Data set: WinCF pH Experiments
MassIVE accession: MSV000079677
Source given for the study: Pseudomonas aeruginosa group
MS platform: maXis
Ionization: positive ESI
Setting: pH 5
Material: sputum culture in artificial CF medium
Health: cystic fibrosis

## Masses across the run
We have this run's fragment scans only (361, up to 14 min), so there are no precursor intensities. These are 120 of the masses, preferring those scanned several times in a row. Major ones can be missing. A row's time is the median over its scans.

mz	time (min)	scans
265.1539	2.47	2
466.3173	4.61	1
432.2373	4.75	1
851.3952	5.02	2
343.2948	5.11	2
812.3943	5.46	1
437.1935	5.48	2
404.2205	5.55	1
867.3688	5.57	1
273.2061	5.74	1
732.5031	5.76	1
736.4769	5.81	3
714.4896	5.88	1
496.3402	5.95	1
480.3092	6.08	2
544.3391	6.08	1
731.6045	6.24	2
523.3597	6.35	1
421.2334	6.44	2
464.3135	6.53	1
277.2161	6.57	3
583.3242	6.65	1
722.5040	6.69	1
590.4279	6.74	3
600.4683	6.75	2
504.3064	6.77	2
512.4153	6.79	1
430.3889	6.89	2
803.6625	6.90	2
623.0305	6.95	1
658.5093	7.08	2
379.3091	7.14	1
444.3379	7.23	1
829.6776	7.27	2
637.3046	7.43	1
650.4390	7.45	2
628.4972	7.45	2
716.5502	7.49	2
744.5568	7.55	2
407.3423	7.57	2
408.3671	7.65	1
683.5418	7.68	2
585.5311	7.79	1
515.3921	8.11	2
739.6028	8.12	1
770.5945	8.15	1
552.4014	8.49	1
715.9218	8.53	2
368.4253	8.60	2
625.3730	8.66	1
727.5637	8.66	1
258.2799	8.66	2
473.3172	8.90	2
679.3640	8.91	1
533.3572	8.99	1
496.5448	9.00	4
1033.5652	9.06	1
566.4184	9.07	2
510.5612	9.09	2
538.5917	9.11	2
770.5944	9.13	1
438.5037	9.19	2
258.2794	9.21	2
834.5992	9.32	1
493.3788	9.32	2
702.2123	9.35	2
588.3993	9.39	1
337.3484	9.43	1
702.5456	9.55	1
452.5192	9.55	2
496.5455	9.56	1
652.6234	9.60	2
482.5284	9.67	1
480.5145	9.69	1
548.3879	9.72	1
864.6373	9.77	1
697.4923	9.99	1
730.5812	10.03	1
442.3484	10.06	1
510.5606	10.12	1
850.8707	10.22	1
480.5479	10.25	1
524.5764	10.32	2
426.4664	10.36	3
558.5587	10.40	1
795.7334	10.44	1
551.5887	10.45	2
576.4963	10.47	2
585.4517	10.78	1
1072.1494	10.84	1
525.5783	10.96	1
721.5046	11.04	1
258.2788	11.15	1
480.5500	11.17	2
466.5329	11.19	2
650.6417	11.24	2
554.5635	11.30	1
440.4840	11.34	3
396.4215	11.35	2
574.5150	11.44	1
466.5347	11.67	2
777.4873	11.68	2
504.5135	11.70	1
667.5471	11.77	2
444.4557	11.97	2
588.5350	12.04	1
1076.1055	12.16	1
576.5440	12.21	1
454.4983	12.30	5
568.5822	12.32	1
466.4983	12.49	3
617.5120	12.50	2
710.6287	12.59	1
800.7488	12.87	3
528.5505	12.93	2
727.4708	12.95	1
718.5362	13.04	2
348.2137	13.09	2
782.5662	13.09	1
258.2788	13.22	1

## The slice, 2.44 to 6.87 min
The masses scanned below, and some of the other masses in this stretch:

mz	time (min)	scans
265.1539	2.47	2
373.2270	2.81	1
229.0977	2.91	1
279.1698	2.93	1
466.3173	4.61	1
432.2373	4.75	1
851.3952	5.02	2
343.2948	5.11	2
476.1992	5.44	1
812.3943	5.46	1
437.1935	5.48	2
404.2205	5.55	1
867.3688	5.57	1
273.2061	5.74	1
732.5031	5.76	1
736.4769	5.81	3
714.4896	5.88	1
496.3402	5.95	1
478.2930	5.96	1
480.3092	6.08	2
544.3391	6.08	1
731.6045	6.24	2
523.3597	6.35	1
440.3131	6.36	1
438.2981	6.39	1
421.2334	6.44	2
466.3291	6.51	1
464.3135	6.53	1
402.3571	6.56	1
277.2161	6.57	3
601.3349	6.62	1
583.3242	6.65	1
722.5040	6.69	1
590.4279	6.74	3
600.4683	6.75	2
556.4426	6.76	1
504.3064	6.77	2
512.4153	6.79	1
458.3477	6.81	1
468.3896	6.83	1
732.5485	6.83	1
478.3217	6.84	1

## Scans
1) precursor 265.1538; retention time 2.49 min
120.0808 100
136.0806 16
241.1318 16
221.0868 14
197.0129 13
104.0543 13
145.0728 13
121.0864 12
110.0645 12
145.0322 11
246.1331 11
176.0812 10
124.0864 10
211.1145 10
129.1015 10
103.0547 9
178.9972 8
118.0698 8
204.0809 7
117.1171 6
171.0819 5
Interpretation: Likely formula C14H20N2O3 ([M+H]+, ion C14H21N2O3+).

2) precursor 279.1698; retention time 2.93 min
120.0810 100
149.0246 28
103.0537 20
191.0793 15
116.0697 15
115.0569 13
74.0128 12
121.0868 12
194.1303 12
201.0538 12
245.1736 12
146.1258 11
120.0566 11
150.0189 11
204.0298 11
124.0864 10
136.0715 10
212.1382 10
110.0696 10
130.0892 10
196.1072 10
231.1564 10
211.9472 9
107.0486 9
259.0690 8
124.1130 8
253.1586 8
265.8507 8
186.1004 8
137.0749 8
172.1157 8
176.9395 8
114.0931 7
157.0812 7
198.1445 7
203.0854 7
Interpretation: Peaks explained: 150.0189 C7H4NO3+, 120.0810 C8H10N+, 116.0697 C5H10NO2+, 103.0537 C8H7+. [M+H]+ of C15H22N2O3; a weak lead is Phenylalanylisoleucine, CCC(C)C(NC(=O)C(N)Cc1ccccc1)C(=O)O or something close to it. Confidence 0.58.

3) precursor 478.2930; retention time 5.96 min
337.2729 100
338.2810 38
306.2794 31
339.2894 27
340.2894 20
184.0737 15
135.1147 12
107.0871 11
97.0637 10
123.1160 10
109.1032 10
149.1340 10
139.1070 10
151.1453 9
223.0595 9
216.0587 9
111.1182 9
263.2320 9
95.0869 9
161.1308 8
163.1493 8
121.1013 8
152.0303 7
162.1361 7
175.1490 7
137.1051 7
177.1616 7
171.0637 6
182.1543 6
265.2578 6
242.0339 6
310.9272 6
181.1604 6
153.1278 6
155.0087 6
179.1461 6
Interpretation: Assigned ions: 339.2894 C21H39O3+, 338.2810 C17H41NO3P+, 337.2729 C21H37O3+, 306.2794 C20H36NO+, 184.0737 C5H15NO4P+, 97.0637 C6H9O+. The ion is C23H45NO7P+. Confidence 0.99.

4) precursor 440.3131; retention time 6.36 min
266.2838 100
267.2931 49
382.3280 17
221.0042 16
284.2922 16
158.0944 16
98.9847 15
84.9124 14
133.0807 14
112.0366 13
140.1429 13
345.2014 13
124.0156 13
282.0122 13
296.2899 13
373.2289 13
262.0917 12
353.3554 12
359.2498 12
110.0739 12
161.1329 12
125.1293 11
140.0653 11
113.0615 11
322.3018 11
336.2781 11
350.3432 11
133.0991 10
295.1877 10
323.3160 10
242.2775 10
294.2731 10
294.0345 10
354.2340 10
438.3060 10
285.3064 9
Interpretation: By mass alone: 161.1329 C12H17+, 140.1429 C9H18N+. Ranked ion formulas (unconfirmed): C21H47NO6P+ 0.22.

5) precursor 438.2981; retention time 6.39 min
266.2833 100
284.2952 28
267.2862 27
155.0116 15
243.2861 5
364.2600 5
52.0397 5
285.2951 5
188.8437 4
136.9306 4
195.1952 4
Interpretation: The ion is C21H45NO6P+. A better scan would help confirm this. Confidence 0.94.

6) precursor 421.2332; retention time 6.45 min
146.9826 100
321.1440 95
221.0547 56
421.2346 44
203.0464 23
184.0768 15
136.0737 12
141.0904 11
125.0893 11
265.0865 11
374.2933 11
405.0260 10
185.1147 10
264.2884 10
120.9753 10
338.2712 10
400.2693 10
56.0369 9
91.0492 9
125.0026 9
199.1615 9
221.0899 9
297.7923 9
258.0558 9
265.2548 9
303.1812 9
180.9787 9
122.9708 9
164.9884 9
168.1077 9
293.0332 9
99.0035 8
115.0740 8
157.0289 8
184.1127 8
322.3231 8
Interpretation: Peaks explained: 321.1440 C12H27NaO6P+, 221.0547 C6H15NaO5P+, 146.9826 C2H5NaO4P+, 141.0904 C8H13O2+. Tentatively Tri(butoxyethyl)phosphate, CCCCOCCOP(=O)(OCCOCCCC)OCCOCCCC (C18H39O7P, [M+Na]+). Confidence 0.61.
Ranked candidates for C18H39O7P [M+Na]+: Tri(butoxyethyl)phosphate, CCCCOCCOP(=O)(OCCOCCCC)OCCOCCCC: 68%; something else: 32%

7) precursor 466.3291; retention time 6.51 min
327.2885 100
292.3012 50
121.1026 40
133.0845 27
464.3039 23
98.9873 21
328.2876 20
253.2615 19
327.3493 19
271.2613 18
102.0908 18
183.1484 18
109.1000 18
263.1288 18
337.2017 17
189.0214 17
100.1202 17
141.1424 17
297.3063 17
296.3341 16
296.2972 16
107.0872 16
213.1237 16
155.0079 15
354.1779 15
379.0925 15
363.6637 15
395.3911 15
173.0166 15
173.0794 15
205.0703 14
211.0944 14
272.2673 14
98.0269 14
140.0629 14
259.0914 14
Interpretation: Best ion formula, uncertain: C23H49NO6P+. A better scan would help confirm this.

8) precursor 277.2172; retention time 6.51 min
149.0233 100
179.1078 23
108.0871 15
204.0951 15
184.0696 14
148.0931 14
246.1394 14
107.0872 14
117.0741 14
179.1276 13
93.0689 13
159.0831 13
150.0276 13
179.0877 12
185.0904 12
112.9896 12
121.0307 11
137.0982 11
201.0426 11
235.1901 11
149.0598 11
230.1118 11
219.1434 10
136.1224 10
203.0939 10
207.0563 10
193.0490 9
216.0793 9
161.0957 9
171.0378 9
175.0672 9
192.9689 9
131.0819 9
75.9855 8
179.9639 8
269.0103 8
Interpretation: Best ion formula, uncertain: C18H29O2+. A better scan would help confirm this. Some main peaks are unassigned, so the spectrum may be mixed.

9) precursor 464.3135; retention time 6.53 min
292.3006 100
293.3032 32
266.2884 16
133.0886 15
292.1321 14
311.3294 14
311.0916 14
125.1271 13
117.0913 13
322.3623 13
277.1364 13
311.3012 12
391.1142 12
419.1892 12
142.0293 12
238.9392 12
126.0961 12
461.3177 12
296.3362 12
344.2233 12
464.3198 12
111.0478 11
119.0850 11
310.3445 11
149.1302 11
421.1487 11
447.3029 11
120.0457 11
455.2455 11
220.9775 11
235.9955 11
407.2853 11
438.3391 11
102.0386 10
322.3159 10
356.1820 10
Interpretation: The ion is C23H47NO6P+. A better scan would help confirm this.

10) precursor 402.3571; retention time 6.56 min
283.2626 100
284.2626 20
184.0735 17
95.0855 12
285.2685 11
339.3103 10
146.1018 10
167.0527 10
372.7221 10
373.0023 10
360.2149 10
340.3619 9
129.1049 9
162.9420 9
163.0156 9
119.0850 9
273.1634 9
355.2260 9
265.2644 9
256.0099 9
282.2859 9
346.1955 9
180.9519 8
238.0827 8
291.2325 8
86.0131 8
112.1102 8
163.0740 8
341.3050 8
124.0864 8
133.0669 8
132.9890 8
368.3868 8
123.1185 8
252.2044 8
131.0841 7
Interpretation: Fragments: 341.3050 C21H41O3+, 283.2626 C18H35O2+, 119.0850 C9H11+, 95.0855 C7H11+. Best ion formula, uncertain: C23H48NO4+. Confidence 0.69.

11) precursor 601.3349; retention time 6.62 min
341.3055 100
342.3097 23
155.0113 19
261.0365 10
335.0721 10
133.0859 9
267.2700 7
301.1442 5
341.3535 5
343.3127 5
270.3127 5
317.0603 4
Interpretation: Peaks explained: 341.3055 C21H41O3+, 335.0721 C9H20O11P+, 261.0365 C6H14O9P+. Probably LPI 18:0, C27H53O12P, as [M+H]+. Confidence 0.76.

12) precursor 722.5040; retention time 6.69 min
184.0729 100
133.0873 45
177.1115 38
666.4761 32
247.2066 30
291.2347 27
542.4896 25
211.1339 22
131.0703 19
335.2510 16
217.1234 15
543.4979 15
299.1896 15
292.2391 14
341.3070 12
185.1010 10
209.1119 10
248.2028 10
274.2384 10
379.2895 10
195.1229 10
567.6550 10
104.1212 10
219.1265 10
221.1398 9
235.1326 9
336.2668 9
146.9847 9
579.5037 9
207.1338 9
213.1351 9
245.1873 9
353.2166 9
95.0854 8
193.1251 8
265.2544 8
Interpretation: By mass alone: 95.0854 C7H11+.

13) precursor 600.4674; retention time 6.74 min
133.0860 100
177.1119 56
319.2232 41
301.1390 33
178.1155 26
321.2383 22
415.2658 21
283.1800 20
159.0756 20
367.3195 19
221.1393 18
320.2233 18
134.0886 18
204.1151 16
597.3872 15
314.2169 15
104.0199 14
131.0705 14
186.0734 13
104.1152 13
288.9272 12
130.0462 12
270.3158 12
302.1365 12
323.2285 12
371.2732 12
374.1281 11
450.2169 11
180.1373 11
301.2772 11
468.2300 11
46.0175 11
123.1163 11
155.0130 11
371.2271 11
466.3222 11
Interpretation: The ion is C30H66NO10+. A better scan would help confirm this.

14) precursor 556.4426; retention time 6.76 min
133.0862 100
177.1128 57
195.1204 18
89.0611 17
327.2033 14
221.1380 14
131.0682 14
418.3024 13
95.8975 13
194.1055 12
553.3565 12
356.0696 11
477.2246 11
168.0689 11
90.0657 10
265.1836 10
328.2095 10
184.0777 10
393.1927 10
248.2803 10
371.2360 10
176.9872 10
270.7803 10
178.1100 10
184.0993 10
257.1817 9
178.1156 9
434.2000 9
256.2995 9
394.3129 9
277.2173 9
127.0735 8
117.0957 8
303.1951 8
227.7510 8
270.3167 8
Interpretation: Likely formula C28H58O9 ([M+NH4]+, ion C28H62NO9+).

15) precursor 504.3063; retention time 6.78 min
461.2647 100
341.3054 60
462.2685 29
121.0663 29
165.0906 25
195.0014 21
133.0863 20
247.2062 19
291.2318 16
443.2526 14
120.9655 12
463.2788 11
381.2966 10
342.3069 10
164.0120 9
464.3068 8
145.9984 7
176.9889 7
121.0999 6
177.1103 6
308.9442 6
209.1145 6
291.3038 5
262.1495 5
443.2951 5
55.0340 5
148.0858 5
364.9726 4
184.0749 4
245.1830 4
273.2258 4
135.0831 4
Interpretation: Probably LPE 18:0, C23H48NO7P, as [M+Na]+. Confidence 0.75.

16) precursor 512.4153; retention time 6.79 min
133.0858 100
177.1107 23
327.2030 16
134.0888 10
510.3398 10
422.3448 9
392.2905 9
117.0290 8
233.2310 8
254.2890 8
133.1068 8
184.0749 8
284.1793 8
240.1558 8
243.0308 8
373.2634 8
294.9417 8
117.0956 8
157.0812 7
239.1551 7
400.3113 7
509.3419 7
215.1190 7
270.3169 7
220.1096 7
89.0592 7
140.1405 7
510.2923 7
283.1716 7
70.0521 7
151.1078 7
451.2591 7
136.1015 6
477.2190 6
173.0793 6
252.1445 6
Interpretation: Likely formula C26H54O8 ([M+NH4]+, ion C26H58NO8+). Confidence 0.74.
Ranked candidates for C26H54O8 [M+NH4]+: Dodecylheptaglycol, CCCCCCCCCCCCOCCOCCOCCOCCOCCOCCOCCO: 38%; CCCCCCOCCOCCOCCOCCOCCOCCOCCOCCCCCC: 11%; CCCCCCCCCCCCC(O)COCCOCCOCCOCCOCCOCCO: 4%; CCCCCCCOCCOCCOCCOCCOCCOCCOCCOCCCCC: 4%; CCCCCCCOCCOCCOCCOCCOCCOCCOCCOCC(C)CC: 4%; something else: 39%

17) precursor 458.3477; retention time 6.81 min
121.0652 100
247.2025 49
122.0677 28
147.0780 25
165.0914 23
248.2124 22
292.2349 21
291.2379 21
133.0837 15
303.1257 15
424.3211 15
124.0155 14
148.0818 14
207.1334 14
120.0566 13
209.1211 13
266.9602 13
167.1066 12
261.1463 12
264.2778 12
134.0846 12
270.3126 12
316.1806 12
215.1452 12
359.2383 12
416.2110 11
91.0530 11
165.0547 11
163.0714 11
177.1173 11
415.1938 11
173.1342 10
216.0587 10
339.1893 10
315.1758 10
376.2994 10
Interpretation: Best ion formula, uncertain: C25H48NO6+. A better scan would help confirm this.

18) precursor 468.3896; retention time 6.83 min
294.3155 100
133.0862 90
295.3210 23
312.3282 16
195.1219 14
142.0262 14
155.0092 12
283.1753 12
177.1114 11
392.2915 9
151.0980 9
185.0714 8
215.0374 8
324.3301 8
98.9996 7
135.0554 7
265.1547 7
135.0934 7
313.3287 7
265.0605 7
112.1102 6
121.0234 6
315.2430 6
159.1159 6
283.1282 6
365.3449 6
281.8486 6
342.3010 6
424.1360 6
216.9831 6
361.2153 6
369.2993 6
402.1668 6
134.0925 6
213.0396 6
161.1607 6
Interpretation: Fragment formulas: 369.2993 C22H41O4+, 283.1753 C12H27O7+, 195.1219 C8H19O5+, 159.1159 C12H15+. Best ion formula, uncertain: C24H54NO7+.

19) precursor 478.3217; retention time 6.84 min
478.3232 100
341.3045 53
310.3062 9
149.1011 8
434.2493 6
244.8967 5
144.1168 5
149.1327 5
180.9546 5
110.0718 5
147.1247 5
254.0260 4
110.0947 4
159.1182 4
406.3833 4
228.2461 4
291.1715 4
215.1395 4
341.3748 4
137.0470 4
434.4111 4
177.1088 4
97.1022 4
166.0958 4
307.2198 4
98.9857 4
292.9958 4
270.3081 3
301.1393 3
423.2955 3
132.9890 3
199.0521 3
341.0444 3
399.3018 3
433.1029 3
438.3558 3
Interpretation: By mass alone: 149.1327 C11H17+, 147.1247 C5H15N4O+.

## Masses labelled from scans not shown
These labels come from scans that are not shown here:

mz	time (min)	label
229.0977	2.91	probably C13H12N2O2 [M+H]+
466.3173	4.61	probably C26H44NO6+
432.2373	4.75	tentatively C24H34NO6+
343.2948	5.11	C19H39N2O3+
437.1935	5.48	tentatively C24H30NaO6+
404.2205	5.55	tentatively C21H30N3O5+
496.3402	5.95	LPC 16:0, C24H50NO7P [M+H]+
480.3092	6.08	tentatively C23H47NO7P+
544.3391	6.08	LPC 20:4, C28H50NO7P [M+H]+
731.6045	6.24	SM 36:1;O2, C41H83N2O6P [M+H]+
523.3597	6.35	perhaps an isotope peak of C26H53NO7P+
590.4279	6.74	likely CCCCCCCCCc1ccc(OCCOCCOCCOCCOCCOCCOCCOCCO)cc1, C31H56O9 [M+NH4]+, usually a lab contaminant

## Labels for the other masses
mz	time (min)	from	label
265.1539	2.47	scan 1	probably C14H20N2O3 [M+H]+
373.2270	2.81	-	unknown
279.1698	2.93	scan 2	tentatively Phenylalanylisoleucine or an isomer, C15H22N2O3 [M+H]+
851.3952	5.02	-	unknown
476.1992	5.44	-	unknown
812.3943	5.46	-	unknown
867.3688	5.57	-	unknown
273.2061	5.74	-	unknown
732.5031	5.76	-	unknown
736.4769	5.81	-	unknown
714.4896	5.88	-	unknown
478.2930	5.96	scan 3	C23H45NO7P+
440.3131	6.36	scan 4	unknown
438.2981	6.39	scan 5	probably C21H45NO6P+
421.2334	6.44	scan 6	tentatively Tri(butoxyethyl)phosphate, C18H39O7P [M+Na]+, usually a lab contaminant
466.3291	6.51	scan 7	tentatively C23H49NO6P+
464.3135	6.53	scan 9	probably C23H47NO6P+
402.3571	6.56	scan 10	tentatively C23H48NO4+
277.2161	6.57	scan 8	tentatively C18H29O2+ (the spectrum may be mixed)
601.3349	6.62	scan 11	likely LPI 18:0, C27H53O12P [M+H]+
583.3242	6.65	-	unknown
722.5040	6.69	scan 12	unknown
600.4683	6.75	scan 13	probably C30H66NO10+
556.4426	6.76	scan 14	probably C28H58O9 [M+NH4]+
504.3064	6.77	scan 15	likely LPE 18:0, C23H48NO7P [M+Na]+
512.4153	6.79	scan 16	probably C26H54O8 [M+NH4]+
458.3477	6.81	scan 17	tentatively C25H48NO6+
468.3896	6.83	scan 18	tentatively C24H54NO7+
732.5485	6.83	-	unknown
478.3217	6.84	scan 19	unknown